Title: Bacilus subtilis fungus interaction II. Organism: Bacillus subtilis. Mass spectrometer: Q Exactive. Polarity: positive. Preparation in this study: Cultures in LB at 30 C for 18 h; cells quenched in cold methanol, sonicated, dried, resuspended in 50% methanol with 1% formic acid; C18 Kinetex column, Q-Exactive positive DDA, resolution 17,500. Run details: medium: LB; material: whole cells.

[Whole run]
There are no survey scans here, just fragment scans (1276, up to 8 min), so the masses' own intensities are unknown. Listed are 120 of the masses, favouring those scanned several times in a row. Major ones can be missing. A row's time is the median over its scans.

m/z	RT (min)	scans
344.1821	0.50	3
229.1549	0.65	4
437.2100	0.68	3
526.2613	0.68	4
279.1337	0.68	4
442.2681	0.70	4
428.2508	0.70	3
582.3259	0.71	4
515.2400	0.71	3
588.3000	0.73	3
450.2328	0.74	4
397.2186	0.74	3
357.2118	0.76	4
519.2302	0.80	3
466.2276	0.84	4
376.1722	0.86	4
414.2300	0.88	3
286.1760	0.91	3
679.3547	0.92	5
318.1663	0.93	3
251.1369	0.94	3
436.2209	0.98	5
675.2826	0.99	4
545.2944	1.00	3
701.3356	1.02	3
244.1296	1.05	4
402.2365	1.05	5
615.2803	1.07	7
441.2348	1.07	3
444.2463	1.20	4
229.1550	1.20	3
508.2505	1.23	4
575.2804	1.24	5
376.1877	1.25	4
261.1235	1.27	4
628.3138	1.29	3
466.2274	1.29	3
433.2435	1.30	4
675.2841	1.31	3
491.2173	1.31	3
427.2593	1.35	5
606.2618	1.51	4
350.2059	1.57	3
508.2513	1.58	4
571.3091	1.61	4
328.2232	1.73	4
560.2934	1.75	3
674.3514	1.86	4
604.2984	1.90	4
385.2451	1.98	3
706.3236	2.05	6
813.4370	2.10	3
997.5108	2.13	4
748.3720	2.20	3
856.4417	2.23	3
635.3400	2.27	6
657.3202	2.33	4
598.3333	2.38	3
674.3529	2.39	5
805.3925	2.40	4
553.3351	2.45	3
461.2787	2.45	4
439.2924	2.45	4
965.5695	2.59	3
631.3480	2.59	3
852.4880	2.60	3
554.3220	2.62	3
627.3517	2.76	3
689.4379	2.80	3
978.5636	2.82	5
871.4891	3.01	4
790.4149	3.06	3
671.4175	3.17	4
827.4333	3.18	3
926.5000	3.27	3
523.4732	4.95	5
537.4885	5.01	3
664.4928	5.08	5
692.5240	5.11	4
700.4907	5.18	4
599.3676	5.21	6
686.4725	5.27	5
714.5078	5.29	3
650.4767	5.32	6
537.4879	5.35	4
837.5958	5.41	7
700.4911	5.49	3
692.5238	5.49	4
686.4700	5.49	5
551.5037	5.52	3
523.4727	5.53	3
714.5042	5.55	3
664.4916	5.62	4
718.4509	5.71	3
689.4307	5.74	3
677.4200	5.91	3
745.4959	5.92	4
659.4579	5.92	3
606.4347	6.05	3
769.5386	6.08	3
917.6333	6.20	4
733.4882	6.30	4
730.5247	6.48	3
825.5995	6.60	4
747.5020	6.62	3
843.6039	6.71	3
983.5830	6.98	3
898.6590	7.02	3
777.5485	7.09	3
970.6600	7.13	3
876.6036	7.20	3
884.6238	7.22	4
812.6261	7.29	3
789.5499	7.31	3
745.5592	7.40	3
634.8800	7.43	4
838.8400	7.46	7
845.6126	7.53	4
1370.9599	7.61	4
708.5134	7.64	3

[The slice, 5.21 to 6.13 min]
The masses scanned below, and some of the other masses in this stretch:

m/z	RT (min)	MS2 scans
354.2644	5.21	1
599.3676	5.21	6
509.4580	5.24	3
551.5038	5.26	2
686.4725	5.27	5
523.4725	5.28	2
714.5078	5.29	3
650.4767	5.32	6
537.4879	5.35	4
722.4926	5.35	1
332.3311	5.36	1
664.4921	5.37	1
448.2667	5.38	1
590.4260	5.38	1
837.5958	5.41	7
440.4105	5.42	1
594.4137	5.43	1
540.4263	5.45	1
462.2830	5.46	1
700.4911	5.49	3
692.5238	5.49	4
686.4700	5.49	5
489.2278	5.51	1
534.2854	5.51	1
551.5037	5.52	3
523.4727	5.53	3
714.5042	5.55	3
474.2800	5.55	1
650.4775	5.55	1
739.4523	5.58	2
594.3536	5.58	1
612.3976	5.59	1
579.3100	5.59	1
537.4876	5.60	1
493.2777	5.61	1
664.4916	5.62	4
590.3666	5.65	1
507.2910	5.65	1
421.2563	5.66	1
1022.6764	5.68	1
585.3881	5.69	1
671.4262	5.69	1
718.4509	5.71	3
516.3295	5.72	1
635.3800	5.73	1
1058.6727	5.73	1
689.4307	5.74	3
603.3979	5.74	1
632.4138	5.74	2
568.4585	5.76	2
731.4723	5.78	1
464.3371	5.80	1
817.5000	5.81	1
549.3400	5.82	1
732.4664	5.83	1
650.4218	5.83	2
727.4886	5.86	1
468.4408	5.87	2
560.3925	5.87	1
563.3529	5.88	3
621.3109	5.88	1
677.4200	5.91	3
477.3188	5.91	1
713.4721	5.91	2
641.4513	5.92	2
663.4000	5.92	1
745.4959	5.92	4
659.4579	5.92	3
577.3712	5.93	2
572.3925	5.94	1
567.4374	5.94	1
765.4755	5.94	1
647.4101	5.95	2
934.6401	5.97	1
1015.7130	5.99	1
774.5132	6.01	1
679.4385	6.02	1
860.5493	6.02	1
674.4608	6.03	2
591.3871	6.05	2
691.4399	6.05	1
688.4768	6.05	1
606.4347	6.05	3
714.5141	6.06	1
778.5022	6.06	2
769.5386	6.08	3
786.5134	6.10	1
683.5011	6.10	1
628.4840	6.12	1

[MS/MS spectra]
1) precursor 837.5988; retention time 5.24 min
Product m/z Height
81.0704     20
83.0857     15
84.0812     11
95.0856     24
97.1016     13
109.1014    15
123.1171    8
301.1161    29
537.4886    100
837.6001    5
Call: C43H86N2O11P+; most likely C43H85N2O11P as [M+H]+. No structure assigned. Confidence 0.82. Class: Glycerophospholipids.
Ranked candidates for C43H85N2O11P [M+H]+: CCCCCCCCCCCCCCCC(=O)OC(COC(=O)CCCCCCCCCCCCCC)COP(=O)(O)OCC(O)COC(=O)C(N)CCCCN 0.17; CCCCCCCCCCCCCCCC(=O)OCC(COP(=O)(O)OCC(O)COC(=O)C(N)CCCCN)OC(=O)CCCCCCCCCCCCCC (in silico) 0.06; none of these 0.77
Peaks: 837.6001 C43H86N2O11P+ precursor; 123.1171 C9H15+; 109.1014 C8H13+; 97.1016 C7H13+; 95.0856 C7H11+; 84.0812 C5H10N+; 83.0857 C6H11+; 81.0704 C6H9+

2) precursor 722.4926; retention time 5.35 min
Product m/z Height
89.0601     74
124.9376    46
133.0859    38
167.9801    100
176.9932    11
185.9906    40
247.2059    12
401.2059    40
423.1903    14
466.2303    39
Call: Fragments with one fitting formula: 89.0601 C4H9O2+.

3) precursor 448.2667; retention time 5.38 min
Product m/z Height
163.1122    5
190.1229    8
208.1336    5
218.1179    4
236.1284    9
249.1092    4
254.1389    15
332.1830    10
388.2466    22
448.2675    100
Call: Best ion formula, uncertain: C23H39NNaO6+. A better scan would help confirm this. Confidence 0.71.
Peaks: 448.2675 C23H39NNaO6+ precursor; 388.2466 C21H35NNaO4+ (loss of C2H4O2); 332.1830 C17H27NNaO4+; 254.1389 C13H20NO4+; 249.1092 C12H18NaO4+; 236.1284 C13H18NO3+; 218.1179 C13H16NO2+; 208.1336 C12H18NO2+; 190.1229 C12H16NO+; 163.1122 C11H15O+

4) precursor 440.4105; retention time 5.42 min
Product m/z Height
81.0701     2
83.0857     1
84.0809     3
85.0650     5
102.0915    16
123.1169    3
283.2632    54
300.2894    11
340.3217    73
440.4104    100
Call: C27H54NO3+; most likely C27H53NO3 as [M+H]+. No structure assigned. Confidence 0.98.
Ranked candidates for C27H53NO3 [M+H]+: CCCCCCCCCCCCCCCC(=O)OCCN1C(C)(C)CC(O)CC1(C)C (in silico) 0.20; none of these 0.80
Peaks: 440.4104 C27H54NO3+ precursor; 340.3217 C21H42NO2+; 300.2894 C18H38NO2+; 283.2632 C18H35O2+; 123.1169 C9H15+; 102.0915 C5H12NO+; 85.0650 C5H9O+; 84.0809 C5H10N+

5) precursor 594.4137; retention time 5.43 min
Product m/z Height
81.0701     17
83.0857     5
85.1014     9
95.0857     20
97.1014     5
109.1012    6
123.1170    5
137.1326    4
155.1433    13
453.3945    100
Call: Lipid: PE 25:0 (C30H60NO8P, [M+H]+).
Peaks: 453.3945 C28H53O4+; 155.1433 C10H19O+; 137.1326 C10H17+; 123.1170 C9H15+; 109.1012 C8H13+; 97.1014 C7H13+; 95.0857 C7H11+; 85.1014 C6H13+; 83.0857 C6H11+; 81.0701 C6H9+

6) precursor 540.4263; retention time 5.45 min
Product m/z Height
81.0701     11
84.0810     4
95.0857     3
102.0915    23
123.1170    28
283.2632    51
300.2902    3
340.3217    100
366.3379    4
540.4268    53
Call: C31H58NO6+; most likely C31H57NO6 as [M+H]+. No structure assigned. Confidence 0.96. Class: Fatty Acyls.
Ranked candidates for C31H57NO6 [M+H]+: CCCCCCCCCCCCCCCC(=O)OCCN1C(C)(C)CC(OC(=O)CCC(=O)O)CC1(C)C (in silico) 0.23; none of these 0.77
Peaks: 540.4268 C31H58NO6+ precursor; 366.3379 C23H44NO2+; 340.3217 C21H42NO2+; 283.2632 C18H35O2+; 123.1170 C9H15+; 102.0915 C5H12NO+; 84.0810 C5H10N+; 81.0701 C6H9+

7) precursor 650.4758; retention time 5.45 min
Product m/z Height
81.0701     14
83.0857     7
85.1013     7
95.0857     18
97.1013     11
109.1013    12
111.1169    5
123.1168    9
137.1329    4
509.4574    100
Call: Level 3: PE 29:0 | C34H68NO8P | [M+H]+.
Peaks: 509.4574 C32H61O4+; 137.1329 C10H17+; 123.1168 C9H15+; 111.1169 C8H15+; 109.1013 C8H13+; 97.1013 C7H13+; 95.0857 C7H11+; 85.1013 C6H13+; 83.0857 C6H11+; 81.0701 C6H9+

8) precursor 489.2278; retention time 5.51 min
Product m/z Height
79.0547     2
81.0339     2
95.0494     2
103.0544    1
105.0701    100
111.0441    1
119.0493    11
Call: Ranked ion formulas (unconfirmed): C30H33O6+ 0.39. Fragments with one fitting formula: 105.0701 C8H9+.

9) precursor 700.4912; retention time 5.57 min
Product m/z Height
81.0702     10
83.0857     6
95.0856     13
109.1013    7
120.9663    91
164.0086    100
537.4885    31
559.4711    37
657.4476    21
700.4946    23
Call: C36H72NNaO8P+; most likely C36H72NO8P as [M+Na]+. No structure assigned. Confidence 0.99. Class: Glycerophospholipids.
Peaks: 700.4946 C36H72NNaO8P+ precursor; 657.4476 C34H67NaO8P+ (loss of C2H5N); 559.4711 C34H64NaO4+; 164.0086 C2H8NNaO4P+; 109.1013 C8H13+; 95.0856 C7H11+; 83.0857 C6H11+; 81.0702 C6H9+

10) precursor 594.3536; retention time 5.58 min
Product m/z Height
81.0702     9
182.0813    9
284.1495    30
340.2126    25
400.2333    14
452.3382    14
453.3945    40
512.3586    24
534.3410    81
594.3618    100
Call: Ranked ion formulas (unconfirmed): C30H54NNaO7P+ 0.35. Fragments with one fitting formula: 81.0702 C6H9+.

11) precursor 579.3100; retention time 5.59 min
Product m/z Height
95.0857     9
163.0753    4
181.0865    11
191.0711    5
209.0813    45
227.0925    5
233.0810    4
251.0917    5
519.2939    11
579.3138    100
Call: Fragments with one fitting formula: 95.0857 C7H11+.

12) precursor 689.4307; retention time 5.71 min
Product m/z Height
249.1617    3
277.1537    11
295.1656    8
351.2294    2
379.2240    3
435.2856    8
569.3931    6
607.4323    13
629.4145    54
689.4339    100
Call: Best ion formula, uncertain: C36H62N2NaO9+. Confidence 0.57.
Peaks: 689.4339 C36H62N2NaO9+ precursor; 629.4145 C34H58N2NaO7+ (loss of C2H4O2)

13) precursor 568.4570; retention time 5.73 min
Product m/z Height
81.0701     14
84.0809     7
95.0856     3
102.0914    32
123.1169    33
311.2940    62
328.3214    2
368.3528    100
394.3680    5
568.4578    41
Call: C33H62NO6+; most likely C33H61NO6 as [M+H]+. No structure assigned. Confidence 0.97. Class: Fatty Acyls.
Ranked candidates for C33H61NO6 [M+H]+: CCCCCCCCCCCCCCCCCC(=O)OCCN1C(C)(C)CC(OC(=O)CCC(=O)O)CC1(C)C (in silico) 0.22; none of these 0.78
Peaks: 568.4578 C33H62NO6+ precursor; 394.3680 C25H48NO2+; 368.3528 C23H46NO2+; 311.2940 C20H39O2+; 123.1169 C9H15+; 102.0914 C5H12NO+; 84.0809 C5H10N+; 81.0701 C6H9+

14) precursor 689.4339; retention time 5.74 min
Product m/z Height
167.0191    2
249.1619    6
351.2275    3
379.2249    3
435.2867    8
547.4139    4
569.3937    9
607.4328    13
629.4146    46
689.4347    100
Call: Best ion formula, uncertain: C36H62N2NaO9+. Confidence 0.57.
Peaks: 689.4347 C36H62N2NaO9+ precursor; 629.4146 C34H58N2NaO7+ (loss of C2H4O2); 167.0191 C4H7O7+

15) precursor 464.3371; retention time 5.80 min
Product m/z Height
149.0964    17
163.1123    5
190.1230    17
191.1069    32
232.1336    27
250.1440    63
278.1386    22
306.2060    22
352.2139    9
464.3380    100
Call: Composition C27H46NO5+; not identified further. Confidence 0.92.
Peaks: 464.3380 C27H46NO5+ precursor; 352.2139 C19H30NO5+; 306.2060 C18H28NO3+; 278.1386 C15H20NO4+; 250.1440 C14H20NO3+; 232.1336 C14H18NO2+; 191.1069 C12H15O2+; 190.1230 C12H16NO+; 163.1123 C11H15O+; 149.0964 C10H13O+

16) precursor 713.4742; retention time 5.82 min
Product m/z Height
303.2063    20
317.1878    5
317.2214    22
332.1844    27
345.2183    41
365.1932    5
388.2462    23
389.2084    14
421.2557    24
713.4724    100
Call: Best ion formula, uncertain: C37H71NaO9P+. This ion alone may not settle the call. Confidence 0.62.
Peaks: 713.4724 C37H71NaO9P+ precursor; 421.2557 C22H38NaO6+; 365.1932 C18H30NaO6+; 317.2214 C15H35NaO3P+; 303.2063 C14H33NaO3P+

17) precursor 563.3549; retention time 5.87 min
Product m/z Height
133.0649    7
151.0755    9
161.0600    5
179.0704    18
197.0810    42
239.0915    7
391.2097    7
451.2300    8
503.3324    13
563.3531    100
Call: Losses from the precursor: C2H4O2 to 503.3324.

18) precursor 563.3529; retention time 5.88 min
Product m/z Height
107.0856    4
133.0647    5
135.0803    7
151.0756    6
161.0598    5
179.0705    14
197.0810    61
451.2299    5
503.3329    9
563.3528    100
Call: Losses from the precursor: C2H4O2 to 503.3329. Fragments with one fitting formula: 107.0856 C8H11+.

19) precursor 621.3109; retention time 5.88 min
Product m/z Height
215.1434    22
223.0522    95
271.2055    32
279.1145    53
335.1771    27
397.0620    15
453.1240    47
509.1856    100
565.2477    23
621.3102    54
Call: C33H51O7P2+; most likely C33H50O7P2 as [M+H]+. No structure assigned. Confidence 0.95. Class: Benzene and substituted derivatives.
Peaks: 621.3102 C33H51O7P2+ precursor; 565.2477 C29H43O7P2+ (loss of C4H8); 509.1856 C25H35O7P2+; 453.1240 C21H27O7P2+; 397.0620 C17H19O7P2+; 279.1145 C15H20O3P+; 271.2055 C19H27O+; 223.0522 C11H12O3P+; 215.1434 C15H19O+

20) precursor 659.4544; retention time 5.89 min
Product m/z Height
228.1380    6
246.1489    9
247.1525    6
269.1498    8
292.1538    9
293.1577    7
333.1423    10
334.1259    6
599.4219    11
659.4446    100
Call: Unknown.

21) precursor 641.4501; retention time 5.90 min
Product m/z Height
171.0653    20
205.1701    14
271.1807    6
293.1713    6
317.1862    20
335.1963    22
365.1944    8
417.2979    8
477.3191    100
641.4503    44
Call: Best ion formula, uncertain: C36H62N2NaO6+. This ion alone may not settle the call. Confidence 0.65.
Peaks: 641.4503 C36H62N2NaO6+ precursor; 271.1807 C17H23N2O+; 205.1701 C13H21N2+; 171.0653 C8H11O4+

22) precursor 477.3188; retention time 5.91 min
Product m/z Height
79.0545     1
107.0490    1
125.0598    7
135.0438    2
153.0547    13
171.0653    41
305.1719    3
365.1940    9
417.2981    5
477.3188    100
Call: C26H46NaO6+; most likely C26H46O6 as [M+Na]+. No structure assigned. Confidence 0.90.
Ranked candidates for C26H46O6 [M+Na]+: CCCCC(CC)COC(=O)C1CCC(OC(C)=O)CC1C(=O)OCC(CC)CCCC (in silico) 0.06; CCCCC(CC)COC(=O)C1CC(OC(C)=O)CC(C(=O)OCC(CC)CCCC)C1 (in silico) 0.04; none of these 0.90
Peaks: 477.3188 C26H46NaO6+ precursor; 417.2981 C24H42NaO4+ (loss of C2H4O2); 365.1940 C18H30NaO6+; 305.1719 C16H26NaO4+; 171.0653 C8H11O4+; 153.0547 C8H9O3+; 135.0438 C8H7O2+; 125.0598 C7H9O2+

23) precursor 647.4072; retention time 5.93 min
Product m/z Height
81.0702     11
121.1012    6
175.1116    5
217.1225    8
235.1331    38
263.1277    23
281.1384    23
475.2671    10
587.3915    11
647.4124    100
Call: Ranked ion formulas (unconfirmed): C37H60O7P+ 0.33. Fragments with one fitting formula: 121.1012 C9H13+, 81.0702 C6H9+.

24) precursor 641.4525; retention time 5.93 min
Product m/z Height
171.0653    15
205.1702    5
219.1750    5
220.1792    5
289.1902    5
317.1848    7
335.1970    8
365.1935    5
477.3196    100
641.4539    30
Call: Best ion formula, uncertain: C36H62N2NaO6+. This ion alone may not settle the call. Confidence 0.60.
Peaks: 641.4539 C36H62N2NaO6+ precursor; 365.1935 C18H30NaO6+; 219.1750 C15H23O+; 205.1702 C13H21N2+; 171.0653 C8H11O4+

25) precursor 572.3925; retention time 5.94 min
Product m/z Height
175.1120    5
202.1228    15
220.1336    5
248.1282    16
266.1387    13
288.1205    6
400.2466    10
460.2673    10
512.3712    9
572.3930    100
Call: Ranked ion formulas (unconfirmed): C27H59NO9P+ 0.09. Losses from the precursor: C2H4O2 to 512.3712.

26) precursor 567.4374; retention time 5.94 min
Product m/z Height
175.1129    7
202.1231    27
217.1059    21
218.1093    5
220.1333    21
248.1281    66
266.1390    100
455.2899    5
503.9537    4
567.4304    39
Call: Best ion formula, uncertain: C32H59N2O6+. Confidence 0.66.
Peaks: 266.1390 C14H20NO4+; 248.1281 C14H18NO3+; 220.1333 C13H18NO2+; 202.1231 C13H16NO+; 175.1129 C12H15O+

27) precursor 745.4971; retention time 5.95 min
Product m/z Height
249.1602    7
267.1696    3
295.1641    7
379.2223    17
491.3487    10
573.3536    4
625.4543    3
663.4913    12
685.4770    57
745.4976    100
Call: C40H70N2NaO9+; most likely C40H70N2O9 as [M+Na]+. No structure assigned. Confidence 0.70.
Peaks: 745.4976 C40H70N2NaO9+ precursor; 685.4770 C38H66N2NaO7+ (loss of C2H4O2); 625.4543 C36H62N2NaO5+; 573.3536 C30H50N2NaO7+

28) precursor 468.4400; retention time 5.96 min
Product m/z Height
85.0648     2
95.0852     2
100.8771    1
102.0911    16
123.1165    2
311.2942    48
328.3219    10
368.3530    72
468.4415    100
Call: Likely CCCCCCCCCCCCCCCCCC(=O)OCCN1C(C)(C)CC(O)CC1(C)C or a close isomer (C29H57NO3, [M+H]+). Confidence 0.71.
Peaks: 468.4415 C29H58NO3+ precursor; 368.3530 C23H46NO2+; 328.3219 C20H42NO2+; 311.2942 C20H39O2+; 102.0911 C5H12NO+

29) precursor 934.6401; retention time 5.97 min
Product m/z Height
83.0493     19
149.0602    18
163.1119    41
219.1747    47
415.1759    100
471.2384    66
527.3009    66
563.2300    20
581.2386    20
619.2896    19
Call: [M+NH4]+ of C56H84O10, probably CC(C)(C)c1cc(CCC(=O)OCC(CO)(COC(=O)CCc2cc(C(C)(C)C)c(O)c(C(C)(C)C)c2)COC(=O)CCc2cc(C(C)(C)C)c(O)c(C(C)(C)C)c2)cc(C(C)(C)C)c1O. Confidence 0.74.
Ranked candidates for C56H84O10 [M+NH4]+: CC(C)(C)c1cc(CCC(=O)OCC(CO)(COC(=O)CCc2cc(C(C)(C)C)c(O)c(C(C)(C)C)c2)COC(=O)CCc2cc(C(C)(C)C)c(O)c(C(C)(C)C)c2)cc(C(C)(C)C)c1O 0.74; none of these 0.26
Peaks: 581.2386 C32H37O10+; 527.3009 C31H43O7+; 471.2384 C27H35O7+; 415.1759 C23H27O7+; 219.1747 C15H23O+ (piece *Cc1cc(C(C)(C)C)c(O)c(C(C)(C)C)c1); 163.1119 C11H15O+; 149.0602 C9H9O2+; 83.0493 C5H7O+

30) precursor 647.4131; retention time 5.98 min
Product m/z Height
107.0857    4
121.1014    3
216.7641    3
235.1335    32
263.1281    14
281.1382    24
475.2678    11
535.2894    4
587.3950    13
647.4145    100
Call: Best ion formula, uncertain: C35H60NaO9+. Confidence 0.76.
Peaks: 647.4145 C35H60NaO9+ precursor; 535.2894 C27H44NaO9+; 475.2678 C25H40NaO7+; 263.1281 C15H19O4+; 235.1335 C14H19O3+; 121.1014 C9H13+; 107.0857 C8H11+

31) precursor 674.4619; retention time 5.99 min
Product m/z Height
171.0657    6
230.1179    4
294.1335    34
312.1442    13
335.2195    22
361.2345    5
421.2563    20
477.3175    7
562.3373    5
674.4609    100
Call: Ranked ion formulas (unconfirmed): C37H65NNaO8+ 0.13.

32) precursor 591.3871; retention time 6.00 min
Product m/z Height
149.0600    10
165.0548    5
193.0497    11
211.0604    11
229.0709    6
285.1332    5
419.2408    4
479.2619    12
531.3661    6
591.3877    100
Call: Best ion formula, uncertain: C32H56NaO8+. Confidence 0.68.
Peaks: 591.3877 C32H56NaO8+ precursor; 531.3661 C30H52NaO6+ (loss of C2H4O2); 479.2619 C24H40NaO8+; 419.2408 C22H36NaO6+; 285.1332 C14H21O6+; 229.0709 C10H13O6+; 211.0604 C10H11O5+; 193.0497 C10H9O4+; 165.0548 C9H9O3+; 149.0600 C9H9O2+

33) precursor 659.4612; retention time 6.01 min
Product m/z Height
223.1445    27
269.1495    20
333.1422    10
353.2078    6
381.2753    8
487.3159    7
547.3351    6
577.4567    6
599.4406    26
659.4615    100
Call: Best ion formula, uncertain: C36H64N2NaO7+. Confidence 0.59.
Peaks: 659.4615 C36H64N2NaO7+ precursor; 599.4406 C34H60N2NaO5+ (loss of C2H4O2); 547.3351 C28H48N2NaO7+; 487.3159 C26H44N2NaO5+; 333.1422 C15H22N2NaO5+; 269.1495 C13H21N2O4+; 223.1445 C12H19N2O2+

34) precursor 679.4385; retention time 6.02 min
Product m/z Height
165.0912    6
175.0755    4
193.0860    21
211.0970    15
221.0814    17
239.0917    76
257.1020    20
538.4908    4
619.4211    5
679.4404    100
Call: Best ion formula, uncertain: C36H64NaO10+. Confidence 0.54.
Peaks: 679.4404 C36H64NaO10+ precursor; 257.1020 C12H17O6+; 239.0917 C12H15O5+; 221.0814 C12H13O4+; 211.0970 C11H15O4+; 193.0860 C11H13O3+; 175.0755 C11H11O2+; 165.0912 C10H13O2+

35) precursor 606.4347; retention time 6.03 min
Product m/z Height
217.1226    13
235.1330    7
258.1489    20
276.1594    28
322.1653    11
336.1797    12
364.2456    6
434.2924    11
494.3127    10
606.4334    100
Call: Ranked ion formulas (unconfirmed): C35H60NO7+ 0.26.

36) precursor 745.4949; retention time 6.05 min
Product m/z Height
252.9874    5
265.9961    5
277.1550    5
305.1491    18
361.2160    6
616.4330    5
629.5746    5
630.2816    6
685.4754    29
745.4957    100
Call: Best ion formula, uncertain: C38H75NaO10P+. A better scan would help confirm this. Confidence 0.59.
Peaks: 745.4957 C38H75NaO10P+ precursor; 685.4754 C36H71NaO8P+ (loss of C2H4O2); 305.1491 C12H27NaO5P+

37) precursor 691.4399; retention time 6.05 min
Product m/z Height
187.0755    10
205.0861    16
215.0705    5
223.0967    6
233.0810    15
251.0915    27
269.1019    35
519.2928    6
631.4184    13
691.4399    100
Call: Losses from the precursor: C2H4O2 to 631.4184.

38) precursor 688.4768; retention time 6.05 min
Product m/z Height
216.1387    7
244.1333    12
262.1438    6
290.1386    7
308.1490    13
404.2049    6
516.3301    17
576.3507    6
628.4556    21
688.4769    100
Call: Losses from the precursor: C2H4O2 to 628.4556.

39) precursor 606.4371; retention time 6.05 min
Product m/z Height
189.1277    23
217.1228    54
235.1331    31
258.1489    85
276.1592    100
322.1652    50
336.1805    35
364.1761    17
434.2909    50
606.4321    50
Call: Ranked ion formulas (unconfirmed): C35H60NO7+ 0.60. If C35H60NO7+: peaks explained: 434.2909 C25H40NO5+, 364.1761 C19H26NO6+, 336.1805 C18H26NO5+, 322.1652 C17H24NO5+, 276.1592 C16H22NO3+, 258.1489 C16H20NO2+, 235.1331 C14H19O3+, 217.1228 C14H17O2+, 189.1277 C13H17O+.

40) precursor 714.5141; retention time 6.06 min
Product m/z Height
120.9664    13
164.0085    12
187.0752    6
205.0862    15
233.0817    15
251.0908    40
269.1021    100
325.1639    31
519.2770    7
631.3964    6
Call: Ranked ion formulas (unconfirmed): C37H73NNaO10+ 0.10.

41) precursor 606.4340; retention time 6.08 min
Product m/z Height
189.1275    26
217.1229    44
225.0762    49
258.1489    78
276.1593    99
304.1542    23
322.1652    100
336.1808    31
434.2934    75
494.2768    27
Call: Ranked ion formulas (unconfirmed): C35H60NO7+ 0.22.

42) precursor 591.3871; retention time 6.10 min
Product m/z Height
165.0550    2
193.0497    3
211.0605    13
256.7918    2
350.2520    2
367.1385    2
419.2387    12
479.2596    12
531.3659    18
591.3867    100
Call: C32H56NaO8+; most likely C32H56O8 as [M+Na]+. No structure assigned. Confidence 0.88. Class: Carboxylic acids and derivatives.
Peaks: 591.3867 C32H56NaO8+ precursor; 531.3659 C30H52NaO6+ (loss of C2H4O2); 479.2596 C24H40NaO8+; 419.2387 C22H36NaO6+; 367.1385 C16H24NaO8+; 211.0605 C10H11O5+; 193.0497 C10H9O4+; 165.0550 C9H9O3+

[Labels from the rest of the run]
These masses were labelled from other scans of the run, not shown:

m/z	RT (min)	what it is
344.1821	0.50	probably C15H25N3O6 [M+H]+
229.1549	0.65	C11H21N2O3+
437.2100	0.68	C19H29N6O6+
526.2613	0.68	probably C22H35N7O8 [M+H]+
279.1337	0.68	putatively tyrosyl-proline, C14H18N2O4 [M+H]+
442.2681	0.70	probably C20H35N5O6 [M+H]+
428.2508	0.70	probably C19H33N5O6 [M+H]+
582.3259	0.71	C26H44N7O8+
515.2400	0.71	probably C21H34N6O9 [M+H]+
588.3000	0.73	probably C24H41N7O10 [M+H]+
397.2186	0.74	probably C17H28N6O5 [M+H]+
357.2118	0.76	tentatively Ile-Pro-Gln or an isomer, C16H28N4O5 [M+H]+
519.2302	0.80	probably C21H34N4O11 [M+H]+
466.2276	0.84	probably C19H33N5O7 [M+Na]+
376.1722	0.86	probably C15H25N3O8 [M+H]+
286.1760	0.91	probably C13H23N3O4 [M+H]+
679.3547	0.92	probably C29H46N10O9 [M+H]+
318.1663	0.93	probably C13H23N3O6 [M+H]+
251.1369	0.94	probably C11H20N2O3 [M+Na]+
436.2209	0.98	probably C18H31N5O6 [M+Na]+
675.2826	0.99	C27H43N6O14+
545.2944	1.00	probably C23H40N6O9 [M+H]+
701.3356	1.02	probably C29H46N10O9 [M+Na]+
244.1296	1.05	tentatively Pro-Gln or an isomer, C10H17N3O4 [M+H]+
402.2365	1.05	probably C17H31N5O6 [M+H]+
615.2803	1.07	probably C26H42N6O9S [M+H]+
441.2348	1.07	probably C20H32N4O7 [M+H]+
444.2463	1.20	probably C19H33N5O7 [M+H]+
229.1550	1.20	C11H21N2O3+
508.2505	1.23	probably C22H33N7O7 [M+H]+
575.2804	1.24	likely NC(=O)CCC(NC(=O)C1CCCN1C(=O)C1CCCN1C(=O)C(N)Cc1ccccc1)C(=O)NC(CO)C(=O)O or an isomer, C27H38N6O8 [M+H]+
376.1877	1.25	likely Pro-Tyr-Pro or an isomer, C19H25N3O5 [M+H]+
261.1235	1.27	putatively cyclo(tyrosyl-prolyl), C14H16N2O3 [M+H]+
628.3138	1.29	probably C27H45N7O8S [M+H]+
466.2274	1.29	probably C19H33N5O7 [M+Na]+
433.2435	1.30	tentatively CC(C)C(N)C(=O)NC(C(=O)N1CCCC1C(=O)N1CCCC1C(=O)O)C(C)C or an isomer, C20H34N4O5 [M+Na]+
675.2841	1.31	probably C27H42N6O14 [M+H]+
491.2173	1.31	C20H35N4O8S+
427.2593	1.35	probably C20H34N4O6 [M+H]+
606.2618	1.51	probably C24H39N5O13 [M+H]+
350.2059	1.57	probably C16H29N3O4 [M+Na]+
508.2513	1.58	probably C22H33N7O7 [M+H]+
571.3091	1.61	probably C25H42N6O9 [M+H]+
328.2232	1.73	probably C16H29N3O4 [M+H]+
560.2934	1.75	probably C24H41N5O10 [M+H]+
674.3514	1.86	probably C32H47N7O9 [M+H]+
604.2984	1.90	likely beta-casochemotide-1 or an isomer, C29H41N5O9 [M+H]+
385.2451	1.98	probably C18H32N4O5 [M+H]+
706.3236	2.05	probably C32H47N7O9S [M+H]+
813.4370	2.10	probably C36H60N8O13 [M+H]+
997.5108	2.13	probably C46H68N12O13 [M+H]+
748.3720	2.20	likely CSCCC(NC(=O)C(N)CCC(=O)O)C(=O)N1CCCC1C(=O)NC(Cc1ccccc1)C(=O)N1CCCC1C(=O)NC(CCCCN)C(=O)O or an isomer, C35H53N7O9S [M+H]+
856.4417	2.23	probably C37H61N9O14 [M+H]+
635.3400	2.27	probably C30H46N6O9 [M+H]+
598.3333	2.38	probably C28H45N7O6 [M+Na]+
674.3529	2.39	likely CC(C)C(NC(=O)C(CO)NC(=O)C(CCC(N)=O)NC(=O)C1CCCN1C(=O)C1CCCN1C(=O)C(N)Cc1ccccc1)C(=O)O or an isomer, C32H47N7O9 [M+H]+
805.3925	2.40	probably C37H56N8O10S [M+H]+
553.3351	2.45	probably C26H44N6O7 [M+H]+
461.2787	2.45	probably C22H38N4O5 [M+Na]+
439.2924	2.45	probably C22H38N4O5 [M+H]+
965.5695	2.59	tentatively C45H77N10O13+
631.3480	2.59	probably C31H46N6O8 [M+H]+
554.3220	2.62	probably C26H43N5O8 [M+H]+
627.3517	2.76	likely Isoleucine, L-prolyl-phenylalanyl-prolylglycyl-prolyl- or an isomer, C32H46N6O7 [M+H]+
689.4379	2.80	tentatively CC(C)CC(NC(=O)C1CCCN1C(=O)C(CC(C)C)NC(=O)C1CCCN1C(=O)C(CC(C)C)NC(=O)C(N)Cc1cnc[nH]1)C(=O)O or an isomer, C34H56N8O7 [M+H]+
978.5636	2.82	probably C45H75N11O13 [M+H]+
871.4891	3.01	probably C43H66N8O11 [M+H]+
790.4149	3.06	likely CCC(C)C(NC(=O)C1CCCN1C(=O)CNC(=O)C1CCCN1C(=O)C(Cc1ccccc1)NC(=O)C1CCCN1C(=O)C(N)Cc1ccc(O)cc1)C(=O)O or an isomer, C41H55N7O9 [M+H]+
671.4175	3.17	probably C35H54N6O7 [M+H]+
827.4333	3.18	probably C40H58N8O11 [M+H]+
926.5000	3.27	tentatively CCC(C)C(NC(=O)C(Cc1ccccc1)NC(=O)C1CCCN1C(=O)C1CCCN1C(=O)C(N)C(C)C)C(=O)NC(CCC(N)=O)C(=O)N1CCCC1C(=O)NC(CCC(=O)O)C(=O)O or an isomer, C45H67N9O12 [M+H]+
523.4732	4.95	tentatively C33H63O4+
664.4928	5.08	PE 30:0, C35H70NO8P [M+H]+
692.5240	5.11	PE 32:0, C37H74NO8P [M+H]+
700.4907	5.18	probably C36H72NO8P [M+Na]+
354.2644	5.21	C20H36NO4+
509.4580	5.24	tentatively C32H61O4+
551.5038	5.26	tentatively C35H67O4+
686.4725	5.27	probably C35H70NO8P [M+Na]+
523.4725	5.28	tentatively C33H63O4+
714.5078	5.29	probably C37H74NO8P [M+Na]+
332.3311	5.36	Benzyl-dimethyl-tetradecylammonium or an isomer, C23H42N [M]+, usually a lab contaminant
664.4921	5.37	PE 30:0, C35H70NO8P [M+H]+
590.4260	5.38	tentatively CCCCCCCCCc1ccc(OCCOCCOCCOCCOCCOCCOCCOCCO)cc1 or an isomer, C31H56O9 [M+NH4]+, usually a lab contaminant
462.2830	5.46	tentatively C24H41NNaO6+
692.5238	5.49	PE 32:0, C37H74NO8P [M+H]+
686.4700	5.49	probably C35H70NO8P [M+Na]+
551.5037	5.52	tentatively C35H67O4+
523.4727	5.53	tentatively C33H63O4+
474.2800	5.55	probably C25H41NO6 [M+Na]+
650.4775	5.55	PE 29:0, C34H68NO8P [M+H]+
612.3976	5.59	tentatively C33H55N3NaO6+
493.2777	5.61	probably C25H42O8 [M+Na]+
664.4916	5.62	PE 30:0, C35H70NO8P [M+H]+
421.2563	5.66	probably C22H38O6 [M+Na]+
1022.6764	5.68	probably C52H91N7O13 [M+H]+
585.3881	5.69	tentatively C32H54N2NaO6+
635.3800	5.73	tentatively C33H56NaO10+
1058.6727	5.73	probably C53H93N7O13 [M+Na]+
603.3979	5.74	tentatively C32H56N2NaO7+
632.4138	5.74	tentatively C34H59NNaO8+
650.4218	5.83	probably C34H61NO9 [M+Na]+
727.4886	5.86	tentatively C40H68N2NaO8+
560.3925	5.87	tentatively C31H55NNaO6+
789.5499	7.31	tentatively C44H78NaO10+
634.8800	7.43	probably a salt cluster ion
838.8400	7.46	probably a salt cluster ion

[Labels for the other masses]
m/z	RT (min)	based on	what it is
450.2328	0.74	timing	probably [M+Na]+ of the molecule that gives 428.2508 (C19H33N5O6)
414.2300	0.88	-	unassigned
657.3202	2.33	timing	probably [M+Na]+ of the molecule that gives 635.3400 (C30H46N6O9)
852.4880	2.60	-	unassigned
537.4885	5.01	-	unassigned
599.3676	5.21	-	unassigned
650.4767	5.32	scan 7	PE 29:0, C34H68NO8P [M+H]+
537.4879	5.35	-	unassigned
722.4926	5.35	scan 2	unassigned
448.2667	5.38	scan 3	tentatively C23H39NNaO6+
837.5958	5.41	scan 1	probably C43H85N2O11P [M+H]+
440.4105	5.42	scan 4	probably C27H53NO3 [M+H]+
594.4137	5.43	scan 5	PE 25:0, C30H60NO8P [M+H]+
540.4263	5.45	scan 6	probably C31H57NO6 [M+H]+
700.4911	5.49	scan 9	probably C36H72NO8P [M+Na]+
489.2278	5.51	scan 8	unassigned
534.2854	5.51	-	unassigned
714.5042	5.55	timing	probably [M+Na]+ of the molecule that gives 692.5238 (PE 32:0)
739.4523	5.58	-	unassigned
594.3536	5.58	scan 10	unassigned
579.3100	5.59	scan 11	unassigned
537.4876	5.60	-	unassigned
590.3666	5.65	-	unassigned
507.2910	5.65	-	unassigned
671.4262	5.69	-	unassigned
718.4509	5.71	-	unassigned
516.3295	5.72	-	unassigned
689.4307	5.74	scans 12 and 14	tentatively C36H62N2NaO9+
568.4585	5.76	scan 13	probably C33H61NO6 [M+H]+
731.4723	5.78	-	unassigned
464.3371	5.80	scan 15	C27H46NO5+
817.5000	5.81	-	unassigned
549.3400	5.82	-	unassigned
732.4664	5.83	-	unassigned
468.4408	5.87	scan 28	likely CCCCCCCCCCCCCCCCCC(=O)OCCN1C(C)(C)CC(O)CC1(C)C or an isomer, C29H57NO3 [M+H]+, usually a lab contaminant
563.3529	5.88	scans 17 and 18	unassigned
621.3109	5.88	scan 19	probably C33H50O7P2 [M+H]+
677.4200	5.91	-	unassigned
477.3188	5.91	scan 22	probably C26H46O6 [M+Na]+
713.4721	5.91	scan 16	tentatively C37H71NaO9P+
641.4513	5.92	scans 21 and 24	tentatively C36H62N2NaO6+
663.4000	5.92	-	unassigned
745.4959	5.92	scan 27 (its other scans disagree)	probably C40H70N2O9 [M+Na]+
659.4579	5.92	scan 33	tentatively C36H64N2NaO7+
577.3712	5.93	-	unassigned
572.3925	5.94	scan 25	unassigned
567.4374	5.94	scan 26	tentatively C32H59N2O6+
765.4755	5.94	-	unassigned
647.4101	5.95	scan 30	tentatively C35H60NaO9+
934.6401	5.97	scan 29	likely CC(C)(C)c1cc(CCC(=O)OCC(CO)(COC(=O)CCc2cc(C(C)(C)C)c(O)c(C(C)(C)C)c2)COC(=O)CCc2cc(C(C)(C)C)c(O)c(C(C)(C)C)c2)cc(C(C)(C)C)c1O, C56H84O10 [M+NH4]+, usually a lab contaminant
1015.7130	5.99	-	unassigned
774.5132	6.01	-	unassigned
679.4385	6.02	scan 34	tentatively C36H64NaO10+
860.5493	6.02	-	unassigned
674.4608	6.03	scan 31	unassigned
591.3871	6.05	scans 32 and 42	probably C32H56O8 [M+Na]+
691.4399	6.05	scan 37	unassigned
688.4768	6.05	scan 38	unassigned
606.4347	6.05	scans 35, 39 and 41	unassigned
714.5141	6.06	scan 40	unassigned
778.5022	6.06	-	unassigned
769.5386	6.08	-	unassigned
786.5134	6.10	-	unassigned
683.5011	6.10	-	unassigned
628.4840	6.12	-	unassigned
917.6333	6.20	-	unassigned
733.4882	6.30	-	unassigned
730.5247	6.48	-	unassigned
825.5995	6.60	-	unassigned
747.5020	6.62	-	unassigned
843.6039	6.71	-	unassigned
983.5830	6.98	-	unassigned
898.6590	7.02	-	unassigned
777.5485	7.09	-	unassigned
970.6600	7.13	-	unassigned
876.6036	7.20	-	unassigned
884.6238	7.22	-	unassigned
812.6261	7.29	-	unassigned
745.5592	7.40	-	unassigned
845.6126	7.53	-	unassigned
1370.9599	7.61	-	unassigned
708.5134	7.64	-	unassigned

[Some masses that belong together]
- At 0.70 min, 2 masses probably come from one molecule, C19H33N5O6: 428.2508 [M+H]+ and 450.2328 [M+Na]+.
- At 2.27 min, 2 masses probably come from one molecule, C30H46N6O9: 635.3400 [M+H]+ and 657.3202 [M+Na]+.
- At 5.49 min, 2 masses probably come from one molecule, PE 32:0 (C37H74NO8P): 692.5238 [M+H]+ and 714.5042 [M+Na]+.